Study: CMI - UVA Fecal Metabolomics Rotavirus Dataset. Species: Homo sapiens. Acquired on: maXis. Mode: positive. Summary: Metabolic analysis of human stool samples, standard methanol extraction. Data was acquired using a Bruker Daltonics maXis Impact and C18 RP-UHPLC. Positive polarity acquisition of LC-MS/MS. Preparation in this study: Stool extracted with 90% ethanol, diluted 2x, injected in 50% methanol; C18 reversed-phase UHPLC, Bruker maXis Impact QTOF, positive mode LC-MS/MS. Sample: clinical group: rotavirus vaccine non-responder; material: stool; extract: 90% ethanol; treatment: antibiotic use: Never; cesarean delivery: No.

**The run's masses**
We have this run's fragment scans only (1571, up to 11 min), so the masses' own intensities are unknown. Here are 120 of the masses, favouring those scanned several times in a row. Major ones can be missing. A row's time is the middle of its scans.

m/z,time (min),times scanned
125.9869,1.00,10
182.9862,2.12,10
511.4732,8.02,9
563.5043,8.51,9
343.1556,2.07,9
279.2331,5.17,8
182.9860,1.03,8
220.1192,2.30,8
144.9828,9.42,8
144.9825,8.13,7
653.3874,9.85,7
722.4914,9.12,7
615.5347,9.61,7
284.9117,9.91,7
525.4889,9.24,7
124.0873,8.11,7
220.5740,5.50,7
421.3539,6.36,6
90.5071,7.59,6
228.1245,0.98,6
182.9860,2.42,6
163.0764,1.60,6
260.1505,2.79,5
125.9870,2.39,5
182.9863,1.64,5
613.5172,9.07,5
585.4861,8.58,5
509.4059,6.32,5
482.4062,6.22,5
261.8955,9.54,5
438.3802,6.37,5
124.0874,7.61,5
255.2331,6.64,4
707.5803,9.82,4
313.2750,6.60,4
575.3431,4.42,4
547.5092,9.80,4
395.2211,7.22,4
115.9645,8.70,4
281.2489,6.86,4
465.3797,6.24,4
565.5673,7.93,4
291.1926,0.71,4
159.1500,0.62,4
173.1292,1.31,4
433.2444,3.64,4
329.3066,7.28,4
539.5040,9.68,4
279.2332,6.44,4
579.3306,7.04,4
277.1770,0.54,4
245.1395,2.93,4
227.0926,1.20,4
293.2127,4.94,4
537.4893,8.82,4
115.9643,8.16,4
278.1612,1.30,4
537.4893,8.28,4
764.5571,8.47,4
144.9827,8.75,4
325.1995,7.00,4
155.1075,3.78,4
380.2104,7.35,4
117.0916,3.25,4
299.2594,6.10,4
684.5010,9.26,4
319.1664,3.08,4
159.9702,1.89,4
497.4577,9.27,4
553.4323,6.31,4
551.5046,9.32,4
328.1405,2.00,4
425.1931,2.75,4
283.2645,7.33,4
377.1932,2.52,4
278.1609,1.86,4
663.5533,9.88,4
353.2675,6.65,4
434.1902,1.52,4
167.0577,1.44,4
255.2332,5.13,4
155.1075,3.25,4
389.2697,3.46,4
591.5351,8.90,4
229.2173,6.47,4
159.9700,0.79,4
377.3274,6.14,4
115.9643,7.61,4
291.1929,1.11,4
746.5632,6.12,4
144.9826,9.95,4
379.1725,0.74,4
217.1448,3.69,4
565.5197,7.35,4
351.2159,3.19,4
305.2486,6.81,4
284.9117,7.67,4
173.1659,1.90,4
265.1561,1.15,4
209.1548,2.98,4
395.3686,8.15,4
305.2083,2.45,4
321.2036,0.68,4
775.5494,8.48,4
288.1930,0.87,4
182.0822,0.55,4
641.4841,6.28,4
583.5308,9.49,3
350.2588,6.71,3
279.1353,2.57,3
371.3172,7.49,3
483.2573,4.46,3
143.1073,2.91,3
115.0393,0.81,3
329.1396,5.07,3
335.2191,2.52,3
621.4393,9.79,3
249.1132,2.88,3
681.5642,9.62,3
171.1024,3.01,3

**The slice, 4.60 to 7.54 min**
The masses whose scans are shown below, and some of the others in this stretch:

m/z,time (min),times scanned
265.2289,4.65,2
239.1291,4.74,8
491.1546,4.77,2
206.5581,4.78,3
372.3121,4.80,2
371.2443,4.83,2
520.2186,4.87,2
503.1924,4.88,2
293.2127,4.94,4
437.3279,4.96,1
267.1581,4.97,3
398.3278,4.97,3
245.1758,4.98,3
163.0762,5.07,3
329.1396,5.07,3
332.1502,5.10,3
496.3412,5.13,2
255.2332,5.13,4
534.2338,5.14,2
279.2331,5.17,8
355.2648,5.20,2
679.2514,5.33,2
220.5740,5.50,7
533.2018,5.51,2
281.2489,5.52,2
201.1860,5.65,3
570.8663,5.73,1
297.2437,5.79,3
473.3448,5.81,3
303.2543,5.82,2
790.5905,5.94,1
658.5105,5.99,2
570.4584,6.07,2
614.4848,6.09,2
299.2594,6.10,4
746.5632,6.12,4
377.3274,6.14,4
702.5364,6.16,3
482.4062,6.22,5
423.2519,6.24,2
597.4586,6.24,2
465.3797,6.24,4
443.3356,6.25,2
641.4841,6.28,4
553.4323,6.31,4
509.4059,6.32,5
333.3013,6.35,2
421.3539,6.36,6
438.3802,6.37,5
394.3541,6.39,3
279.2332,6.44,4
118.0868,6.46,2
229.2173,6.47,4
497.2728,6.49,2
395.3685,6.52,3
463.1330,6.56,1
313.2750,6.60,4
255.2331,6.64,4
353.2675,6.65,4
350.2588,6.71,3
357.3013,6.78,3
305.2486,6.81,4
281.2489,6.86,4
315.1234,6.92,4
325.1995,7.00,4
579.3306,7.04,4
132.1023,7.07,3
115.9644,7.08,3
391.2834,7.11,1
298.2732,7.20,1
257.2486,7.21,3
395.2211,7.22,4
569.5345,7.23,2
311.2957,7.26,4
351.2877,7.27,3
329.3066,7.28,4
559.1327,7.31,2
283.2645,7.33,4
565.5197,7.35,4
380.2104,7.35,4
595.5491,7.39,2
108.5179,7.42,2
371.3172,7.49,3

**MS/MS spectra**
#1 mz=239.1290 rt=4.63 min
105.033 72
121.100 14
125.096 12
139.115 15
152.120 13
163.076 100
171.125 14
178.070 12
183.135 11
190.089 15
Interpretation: Ion formula C13H19O4+; adduct and structure open. This scan alone may not settle the call.

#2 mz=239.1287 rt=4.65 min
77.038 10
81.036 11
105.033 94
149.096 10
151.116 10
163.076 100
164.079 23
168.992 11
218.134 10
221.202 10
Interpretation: Ion C13H19O4+, likely [M+H]+ of C13H18O4; structure open. Class: Benzene and substituted derivatives.
Assigned peaks:
163.076: C10H11O2+ (C3H8O2 lost)
149.096: C10H13O+ (C3H6O3 lost)
105.033: C7H5O+ (C6H14O3 lost)
77.038: C6H5+ (C7H14O4 lost)

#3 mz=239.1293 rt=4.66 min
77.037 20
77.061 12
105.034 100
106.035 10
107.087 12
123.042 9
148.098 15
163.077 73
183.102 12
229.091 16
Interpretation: Ion C13H19O4+, likely [M+H]+ of C13H18O4; structure open. Class: Benzene and substituted derivatives.
Chance of each structure for C13H18O4 [M+H]+:
6% 4-(2-hydroxyethoxy)butyl benzoate, O=C(OCCCCOCCO)c1ccccc1
4% [(2R,3S)-2,4-dihydroxy-2,3-dimethylbutyl] benzoate, CC(CO)C(C)(O)COC(=O)c1ccccc1
90% other
Assigned peaks:
163.077: C10H11O2+ (C3H8O2 lost)
107.087: C8H11+ (C5H8O4 lost)
105.034: C7H5O+ (C6H14O3 lost)
77.061: C3H9O2+ (C10H10O2 lost)

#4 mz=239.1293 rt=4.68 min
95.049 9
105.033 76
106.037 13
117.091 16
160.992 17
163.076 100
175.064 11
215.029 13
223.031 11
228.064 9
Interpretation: Ion C13H19O4+, likely [M+H]+ of C13H18O4; structure open. Class: Benzene and substituted derivatives. This scan alone may not settle the call.
Chance of each structure for C13H18O4 [M+H]+:
17% 1-(2-hydroxypropoxy)propan-2-yl benzoate, CC(O)COCC(C)OC(=O)c1ccccc1
8% 1-(1-hydroxypropan-2-yloxy)propan-2-yl benzoate, CC(CO)OCC(C)OC(=O)c1ccccc1
8% 2-(2-hydroxypropoxy)propyl benzoate, CC(O)COC(C)COC(=O)c1ccccc1
5% 3-(3-hydroxypropoxy)propyl benzoate, O=C(OCCCOCCCO)c1ccccc1
4% 2-(1-hydroxypropan-2-yloxy)propyl benzoate, CC(CO)OC(C)COC(=O)c1ccccc1
58% other
Assigned peaks:
163.076: C10H11O2+ (C3H8O2 lost)
117.091: C6H13O2+ (C7H6O2 lost)
105.033: C7H5O+ (C6H14O3 lost)
95.049: C6H7O+ (C7H12O3 lost)

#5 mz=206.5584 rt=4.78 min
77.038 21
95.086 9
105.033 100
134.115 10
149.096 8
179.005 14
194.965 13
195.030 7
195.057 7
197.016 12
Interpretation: Formula: undetermined. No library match.

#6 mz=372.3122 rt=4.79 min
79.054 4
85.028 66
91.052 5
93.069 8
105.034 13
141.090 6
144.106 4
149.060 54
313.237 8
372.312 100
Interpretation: Ion formula C21H42NO4+; adduct and structure open. Class: Fatty Acyls.
Assigned peaks:
372.312: C21H42NO4+ precursor
149.060: C9H9O2+
105.034: C7H5O+
93.069: C7H9+
85.028: C4H5O2+

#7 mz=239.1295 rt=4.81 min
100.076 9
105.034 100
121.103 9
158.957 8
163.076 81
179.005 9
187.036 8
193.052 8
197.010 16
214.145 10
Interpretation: Ion C13H19O4+, likely [M+H]+ of C13H18O4; structure open. Class: Benzene and substituted derivatives. This scan alone may not settle the call.
Chance of each structure for C13H18O4 [M+H]+:
17% 1-(2-hydroxypropoxy)propan-2-yl benzoate, CC(O)COCC(C)OC(=O)c1ccccc1
8% 1-(1-hydroxypropan-2-yloxy)propan-2-yl benzoate, CC(CO)OCC(C)OC(=O)c1ccccc1
8% 2-(2-hydroxypropoxy)propyl benzoate, CC(O)COC(C)COC(=O)c1ccccc1
5% 3-(3-hydroxypropoxy)propyl benzoate, O=C(OCCCOCCCO)c1ccccc1
4% 2-(1-hydroxypropan-2-yloxy)propyl benzoate, CC(CO)OC(C)COC(=O)c1ccccc1
58% other
Assigned peaks:
163.076: C10H11O2+ (C3H8O2 lost)
121.103: C9H13+ (C4H6O4 lost)
105.034: C7H5O+ (C6H14O3 lost)

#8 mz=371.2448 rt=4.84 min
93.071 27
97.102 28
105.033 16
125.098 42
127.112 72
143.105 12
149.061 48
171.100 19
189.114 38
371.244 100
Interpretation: Tentative composition C20H35O6+. This scan alone may not settle the call.
Assigned peaks:
371.244: C20H35O6+ precursor
189.114: C9H17O4+ (C11H18O2 lost)
149.061: C9H9O2+
127.112: C8H15O+
125.098: C8H13O+
105.033: C7H5O+
97.102: C7H13+
93.071: C7H9+

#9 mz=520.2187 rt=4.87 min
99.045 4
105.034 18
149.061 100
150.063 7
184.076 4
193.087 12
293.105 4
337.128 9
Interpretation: Ion C26H34NO10+, likely [M+NH4]+ of C26H30O10; structure open. Class: Benzene and substituted derivatives.
Chance of each structure for C26H30O10 [M+NH4]+:
23% O=C(CCC(=O)OCCOCCOC(=O)c1ccccc1)OCCOCCOC(=O)c1ccccc1 (in silico)
77% other
Assigned peaks:
337.128: C17H21O7+ (C9H13NO3 lost)
293.105: C15H17O6+
193.087: C11H13O3+
149.061: C9H9O2+
105.034: C7H5O+

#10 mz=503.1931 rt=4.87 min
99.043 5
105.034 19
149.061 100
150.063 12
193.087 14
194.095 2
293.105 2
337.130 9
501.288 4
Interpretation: Appears at about the same time as scan 9, and the two masses fit one molecule, C26H30O10, as [M+NH4]+ there and [M+H]+ here. The ion is then C26H31O10+.
Chance of each structure for C26H30O10 [M+H]+:
22% O=C(CCC(=O)OCCOCCOC(=O)c1ccccc1)OCCOCCOC(=O)c1ccccc1 (in silico)
78% other
Assigned peaks:
337.130: C17H21O7+ (C9H10O3 lost)
193.087: C11H13O3+
149.061: C9H9O2+
105.034: C7H5O+

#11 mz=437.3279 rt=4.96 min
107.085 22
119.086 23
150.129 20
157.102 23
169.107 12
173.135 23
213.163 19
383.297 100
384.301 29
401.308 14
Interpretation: Ion formula C26H45O5+; adduct and structure open. Class: Steroids and steroid derivatives.
Chance of each structure for C26H44O5 [M+H]+:
14% CCC1C(O)C2C(CC(O)C3(C)C(C(C)CCC(=O)O)CCC23)C2(C)CCC(O)CC12
14% CCC1C(O)C2C3CCC(C(C)CCC(=O)O)C3(C)CC(O)C2C2(C)CCC(O)CC12
5% CCOC(=O)CCC(C)C1CCC2C3C(O)CC4CC(O)CCC4(C)C3CC(O)C12C
4% CC(CC(C)C1CCC2C3C(O)C(C)C4CC(O)CCC4(C)C3CC(O)C12C)C(=O)O
63% other
Assigned peaks:
401.308: C26H41O3+ (2 H2O lost)
383.297: C26H39O2+ (3 H2O lost)
157.102: C12H13+
119.086: C9H11+

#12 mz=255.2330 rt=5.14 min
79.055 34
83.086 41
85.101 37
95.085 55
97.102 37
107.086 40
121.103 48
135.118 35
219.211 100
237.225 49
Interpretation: Ion formula C16H31O2+; adduct and structure open.
Assigned peaks:
219.211: C16H27+ (2 H2O lost)
135.118: C10H15+
107.086: C8H11+
97.102: C7H13+ (C9H18O2 lost)
85.101: C6H13+ (C10H18O2 lost)
83.086: C6H11+ (C10H20O2 lost)
79.055: C6H7+

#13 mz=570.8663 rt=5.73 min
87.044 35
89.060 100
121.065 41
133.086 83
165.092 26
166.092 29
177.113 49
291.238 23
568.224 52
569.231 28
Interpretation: Small ions: 89.060 C4H9O2+, 87.044 C4H7O2+. Formula: undetermined. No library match.

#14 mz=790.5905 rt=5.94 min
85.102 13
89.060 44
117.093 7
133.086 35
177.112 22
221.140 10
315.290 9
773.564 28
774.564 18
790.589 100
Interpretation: Ion formula C39H84NO14+; adduct and structure open. Class: Organooxygen compounds.
Assigned peaks:
790.589: C39H84NO14+ precursor
774.564: C38H80NO14+ (CH4 lost)
773.564: C39H81O14+ (NH3 lost)
315.290: C19H39O3+
221.140: C10H21O5+
133.086: C6H13O3+
89.060: C4H9O2+
85.102: C6H13+

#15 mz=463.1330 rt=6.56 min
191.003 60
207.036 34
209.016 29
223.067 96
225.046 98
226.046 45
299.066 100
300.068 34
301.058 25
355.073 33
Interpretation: Ion formula C23H22F3N2O3S+; adduct and structure open. This scan alone may not settle the call.
Assigned peaks:
223.067: C14H8FN2+

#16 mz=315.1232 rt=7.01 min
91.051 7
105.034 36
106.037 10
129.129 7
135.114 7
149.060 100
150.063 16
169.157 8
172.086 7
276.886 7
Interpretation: Ion C18H19O5+, likely [M+H]+ of C18H18O5; structure open.
Chance of each structure for C18H18O5 [M+H]+:
42% Diethylene glycol dibenzoate, O=C(OCCOCCOC(=O)c1ccccc1)c1ccccc1
58% other
Assigned peaks:
149.060: C9H9O2+ (C9H10O3 lost)
105.034: C7H5O+

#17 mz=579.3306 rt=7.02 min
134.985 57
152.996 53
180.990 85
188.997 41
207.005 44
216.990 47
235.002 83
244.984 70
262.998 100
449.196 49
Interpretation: Ion C28H52O10P+, likely [M+H]+ of C28H51O10P; structure open. This scan alone may not settle the call.
Chance of each structure for C28H51O10P [M+H]+:
13% CCCCOC(=O)CC(C(=O)OCCCC)P(=O)(OCCCC)C(CC(=O)OCCCC)C(=O)OCCCC (in silico)
87% other
Assigned peaks:
449.196: C20H34O9P+ (C8H18O lost)
235.002: C7H8O7P+
216.990: C7H6O6P+
188.997: C6H6O5P+
180.990: C4H6O6P+
152.996: C3H6O5P+
134.985: C3H4O4P+

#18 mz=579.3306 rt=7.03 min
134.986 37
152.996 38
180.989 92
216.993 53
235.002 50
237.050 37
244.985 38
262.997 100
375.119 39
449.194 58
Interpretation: Tentative composition C28H52O10P+. This scan alone may not settle the call.

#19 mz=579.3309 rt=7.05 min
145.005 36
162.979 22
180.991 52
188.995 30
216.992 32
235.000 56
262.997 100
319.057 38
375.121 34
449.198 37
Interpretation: Tentative composition C28H52O10P+.
Assigned peaks:
449.198: C20H34O9P+ (C8H18O lost)
262.997: C8H8O8P+
216.992: C7H6O6P+
188.995: C6H6O5P+
180.991: C4H6O6P+
162.979: C4H4O5P+
145.005: C5H6O3P+

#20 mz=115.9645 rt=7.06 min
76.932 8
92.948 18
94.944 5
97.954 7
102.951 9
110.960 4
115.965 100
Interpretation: Likely inorganic or metal-containing ion.

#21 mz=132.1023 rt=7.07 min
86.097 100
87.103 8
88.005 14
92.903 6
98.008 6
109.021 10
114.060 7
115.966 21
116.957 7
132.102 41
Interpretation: Tentatively Leucine, CC(C)CC(N)C(=O)O or a related isomer (C6H13NO2, [M+H]+). Class: Carboxylic acids and derivatives.
Assigned peaks:
132.102: C6H14NO2+ precursor
86.097: C5H12N+ (CH2O2 lost)

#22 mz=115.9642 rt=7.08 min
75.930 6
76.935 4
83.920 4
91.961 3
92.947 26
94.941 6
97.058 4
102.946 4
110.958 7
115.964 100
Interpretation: Likely inorganic or metal-containing ion.

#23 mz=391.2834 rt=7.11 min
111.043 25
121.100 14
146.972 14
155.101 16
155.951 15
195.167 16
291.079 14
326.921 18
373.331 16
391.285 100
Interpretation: Tentative composition C22H40NaO4+. Much of the strong signal is not assigned to this ion.

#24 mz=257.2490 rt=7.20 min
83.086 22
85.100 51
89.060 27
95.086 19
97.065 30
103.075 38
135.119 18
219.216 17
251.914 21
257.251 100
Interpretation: Small ions: 89.060 C4H9O2+, 83.086 C6H11+. Formula: undetermined. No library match.

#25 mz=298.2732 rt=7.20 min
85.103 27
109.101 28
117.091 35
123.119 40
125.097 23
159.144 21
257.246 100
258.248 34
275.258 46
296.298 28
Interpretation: Formula: undetermined. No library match.

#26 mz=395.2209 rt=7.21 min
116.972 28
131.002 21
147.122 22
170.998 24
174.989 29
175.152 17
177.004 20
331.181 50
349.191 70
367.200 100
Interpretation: Formula: undetermined. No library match.

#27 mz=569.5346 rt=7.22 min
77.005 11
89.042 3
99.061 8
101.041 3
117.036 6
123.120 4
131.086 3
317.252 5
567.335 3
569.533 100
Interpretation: Small ions: 131.086 C10H11+. Formula: undetermined. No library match.

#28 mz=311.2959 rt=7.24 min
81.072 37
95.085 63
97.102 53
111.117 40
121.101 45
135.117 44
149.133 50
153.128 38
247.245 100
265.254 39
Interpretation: Ion formula C20H39O2+; adduct and structure open.

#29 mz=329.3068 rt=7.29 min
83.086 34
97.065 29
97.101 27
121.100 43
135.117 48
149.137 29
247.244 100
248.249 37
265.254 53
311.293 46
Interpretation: Ion C20H41O3+, likely [M+H]+ of C20H40O3; structure open. This scan alone may not settle the call.
Chance of each structure for C20H40O3 [M+H]+:
8% methyl 9-methoxyoctadecanoate, CCCCCCCCCC(CCCCCCCC(=O)OC)OC
7% methyl 8-methoxyoctadecanoate, CCCCCCCCCCC(CCCCCCC(=O)OC)OC
5% ethyl 12-hydroxyoctadecanoate, CCCCCCC(O)CCCCCCCCCCC(=O)OCC
80% other
Assigned peaks:
265.254: C18H33O+
247.244: C18H31+
135.117: C10H15+
97.065: C6H9O+
83.086: C6H11+

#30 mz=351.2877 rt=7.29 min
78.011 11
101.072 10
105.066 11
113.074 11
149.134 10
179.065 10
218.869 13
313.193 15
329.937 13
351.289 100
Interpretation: Comes out with scan 29, and the two masses fit one molecule, C20H40O3, as [M+H]+ there and [M+Na]+ here. So this ion is probably C20H40NaO3+.

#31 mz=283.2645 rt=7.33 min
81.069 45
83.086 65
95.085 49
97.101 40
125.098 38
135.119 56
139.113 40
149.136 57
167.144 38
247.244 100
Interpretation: Ion formula C18H35O2+; adduct and structure open. This scan alone may not settle the call.

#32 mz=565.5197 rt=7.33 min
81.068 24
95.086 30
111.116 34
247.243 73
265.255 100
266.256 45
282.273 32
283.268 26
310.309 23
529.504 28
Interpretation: Tentative composition C36H69O4+.

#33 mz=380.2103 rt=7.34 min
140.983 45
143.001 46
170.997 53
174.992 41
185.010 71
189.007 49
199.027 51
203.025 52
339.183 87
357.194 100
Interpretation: Likely metal adduct ion.

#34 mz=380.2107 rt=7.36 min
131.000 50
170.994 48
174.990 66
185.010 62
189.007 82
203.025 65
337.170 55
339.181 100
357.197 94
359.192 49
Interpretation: Likely metal adduct ion.

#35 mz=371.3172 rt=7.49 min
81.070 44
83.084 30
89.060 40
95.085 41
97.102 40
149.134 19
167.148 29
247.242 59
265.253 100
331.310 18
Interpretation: Ion formula C22H43O4+; adduct and structure open.

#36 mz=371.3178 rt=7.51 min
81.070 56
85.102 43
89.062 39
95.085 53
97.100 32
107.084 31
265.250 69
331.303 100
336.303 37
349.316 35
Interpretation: Tentative composition C22H43O4+. Much of the strong signal is not assigned to this ion.

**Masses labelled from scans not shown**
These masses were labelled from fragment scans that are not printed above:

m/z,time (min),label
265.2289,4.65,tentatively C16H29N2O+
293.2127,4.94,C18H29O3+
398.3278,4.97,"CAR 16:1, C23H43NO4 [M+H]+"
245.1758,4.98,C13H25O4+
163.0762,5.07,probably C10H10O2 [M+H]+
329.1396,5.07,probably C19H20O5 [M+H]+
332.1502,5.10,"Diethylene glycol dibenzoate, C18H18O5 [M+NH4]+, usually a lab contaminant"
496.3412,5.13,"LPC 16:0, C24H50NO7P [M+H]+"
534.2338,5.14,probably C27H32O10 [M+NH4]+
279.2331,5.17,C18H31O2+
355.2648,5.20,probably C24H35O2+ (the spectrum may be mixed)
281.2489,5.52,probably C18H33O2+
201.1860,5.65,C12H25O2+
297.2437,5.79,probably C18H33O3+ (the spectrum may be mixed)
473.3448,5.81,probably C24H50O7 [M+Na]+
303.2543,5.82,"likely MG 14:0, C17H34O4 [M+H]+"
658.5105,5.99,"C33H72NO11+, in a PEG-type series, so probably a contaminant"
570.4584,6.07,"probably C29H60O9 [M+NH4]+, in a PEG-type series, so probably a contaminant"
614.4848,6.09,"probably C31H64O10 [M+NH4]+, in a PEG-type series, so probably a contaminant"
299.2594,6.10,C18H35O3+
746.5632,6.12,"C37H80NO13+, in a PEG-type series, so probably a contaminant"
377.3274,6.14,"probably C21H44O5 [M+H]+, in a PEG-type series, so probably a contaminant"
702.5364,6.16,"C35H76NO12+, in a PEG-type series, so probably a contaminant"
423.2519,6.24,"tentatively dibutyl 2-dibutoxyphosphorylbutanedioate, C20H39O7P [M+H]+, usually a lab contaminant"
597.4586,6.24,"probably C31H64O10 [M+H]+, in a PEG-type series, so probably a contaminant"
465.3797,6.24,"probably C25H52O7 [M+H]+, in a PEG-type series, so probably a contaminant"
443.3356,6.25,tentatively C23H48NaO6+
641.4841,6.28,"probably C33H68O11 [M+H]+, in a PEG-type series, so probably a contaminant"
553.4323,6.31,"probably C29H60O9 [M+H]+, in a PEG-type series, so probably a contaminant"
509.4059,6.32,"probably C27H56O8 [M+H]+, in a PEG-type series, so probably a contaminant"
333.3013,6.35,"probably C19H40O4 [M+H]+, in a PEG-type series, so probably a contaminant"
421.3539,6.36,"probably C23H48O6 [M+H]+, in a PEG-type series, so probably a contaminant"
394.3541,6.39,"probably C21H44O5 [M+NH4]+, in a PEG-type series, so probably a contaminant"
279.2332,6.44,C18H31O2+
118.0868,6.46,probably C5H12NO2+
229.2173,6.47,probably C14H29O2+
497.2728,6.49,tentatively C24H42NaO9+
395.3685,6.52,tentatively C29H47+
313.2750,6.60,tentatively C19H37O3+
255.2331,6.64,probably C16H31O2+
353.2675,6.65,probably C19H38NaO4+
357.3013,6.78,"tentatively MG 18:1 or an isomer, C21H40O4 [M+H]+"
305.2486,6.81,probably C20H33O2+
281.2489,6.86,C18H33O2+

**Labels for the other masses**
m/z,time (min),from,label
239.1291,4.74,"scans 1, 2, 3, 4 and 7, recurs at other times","probably C13H18O4 [M+H]+ (perhaps background, or a peak's tail)"
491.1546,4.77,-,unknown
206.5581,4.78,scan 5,unknown
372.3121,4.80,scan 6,C21H42NO4+
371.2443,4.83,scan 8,tentatively C20H35O6+
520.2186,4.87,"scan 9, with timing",probably [M+NH4]+ of the molecule that gives 503.1924 (C26H30O10)
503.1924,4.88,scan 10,probably C26H30O10 [M+H]+
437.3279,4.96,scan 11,C26H45O5+
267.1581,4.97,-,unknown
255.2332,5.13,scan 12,C16H31O2+
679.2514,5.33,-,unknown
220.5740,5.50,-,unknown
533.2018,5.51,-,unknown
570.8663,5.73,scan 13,unknown
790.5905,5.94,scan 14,"C39H84NO14+, in a PEG-type series, so probably a contaminant"
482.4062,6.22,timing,"probably [M+NH4]+ of the molecule that gives 465.3797 (C25H52O7), in a PEG-type series, so probably a contaminant"
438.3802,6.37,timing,"probably [M+NH4]+ of the molecule that gives 421.3539 (C23H48O6), in a PEG-type series, so probably a contaminant"
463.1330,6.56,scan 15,probably C23H22F3N2O3S+
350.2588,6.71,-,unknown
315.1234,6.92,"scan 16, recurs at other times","probably C18H18O5 [M+H]+ (perhaps background, or a peak's tail)"
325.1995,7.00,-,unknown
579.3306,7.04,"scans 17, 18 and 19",probably C28H51O10P [M+H]+
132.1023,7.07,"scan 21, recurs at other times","tentatively Leucine or an isomer, C6H13NO2 [M+H]+ (perhaps background, or a peak's tail)"
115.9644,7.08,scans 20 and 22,probably an inorganic or metal-containing ion
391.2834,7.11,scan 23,tentatively C22H40NaO4+ (the spectrum may be mixed)
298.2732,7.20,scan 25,unknown
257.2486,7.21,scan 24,unknown
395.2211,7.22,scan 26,unknown
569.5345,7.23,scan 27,unknown
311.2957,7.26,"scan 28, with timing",probably [M+H-H2O]+ of the molecule that gives 329.3066 (C20H40O3)
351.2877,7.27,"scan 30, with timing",probably [M+Na]+ of the molecule that gives 329.3066 (C20H40O3)
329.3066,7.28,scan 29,probably C20H40O3 [M+H]+
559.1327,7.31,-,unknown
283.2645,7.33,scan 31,probably C18H35O2+
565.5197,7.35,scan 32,tentatively C36H69O4+
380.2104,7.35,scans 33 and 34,probably a metal adduct ion
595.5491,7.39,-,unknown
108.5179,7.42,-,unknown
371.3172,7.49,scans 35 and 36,probably C22H43O4+

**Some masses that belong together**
- At 4.88 min, 2 masses probably come from one molecule, C26H30O10: 503.1924 [M+H]+ and 520.2186 [M+NH4]+.
- At 6.24 min, 2 masses probably come from one molecule, C25H52O7, in a PEG-type series, so probably a contaminant: 465.3797 [M+H]+ and 482.4062 [M+NH4]+.
- At 6.36 min, 2 masses probably come from one molecule, C23H48O6, in a PEG-type series, so probably a contaminant: 421.3539 [M+H]+ and 438.3802 [M+NH4]+.
- At 7.28 min, 3 masses probably come from one molecule, C20H40O3: 329.3066 [M+H]+, 351.2877 [M+Na]+ and 311.2957 [M+H-H2O]+.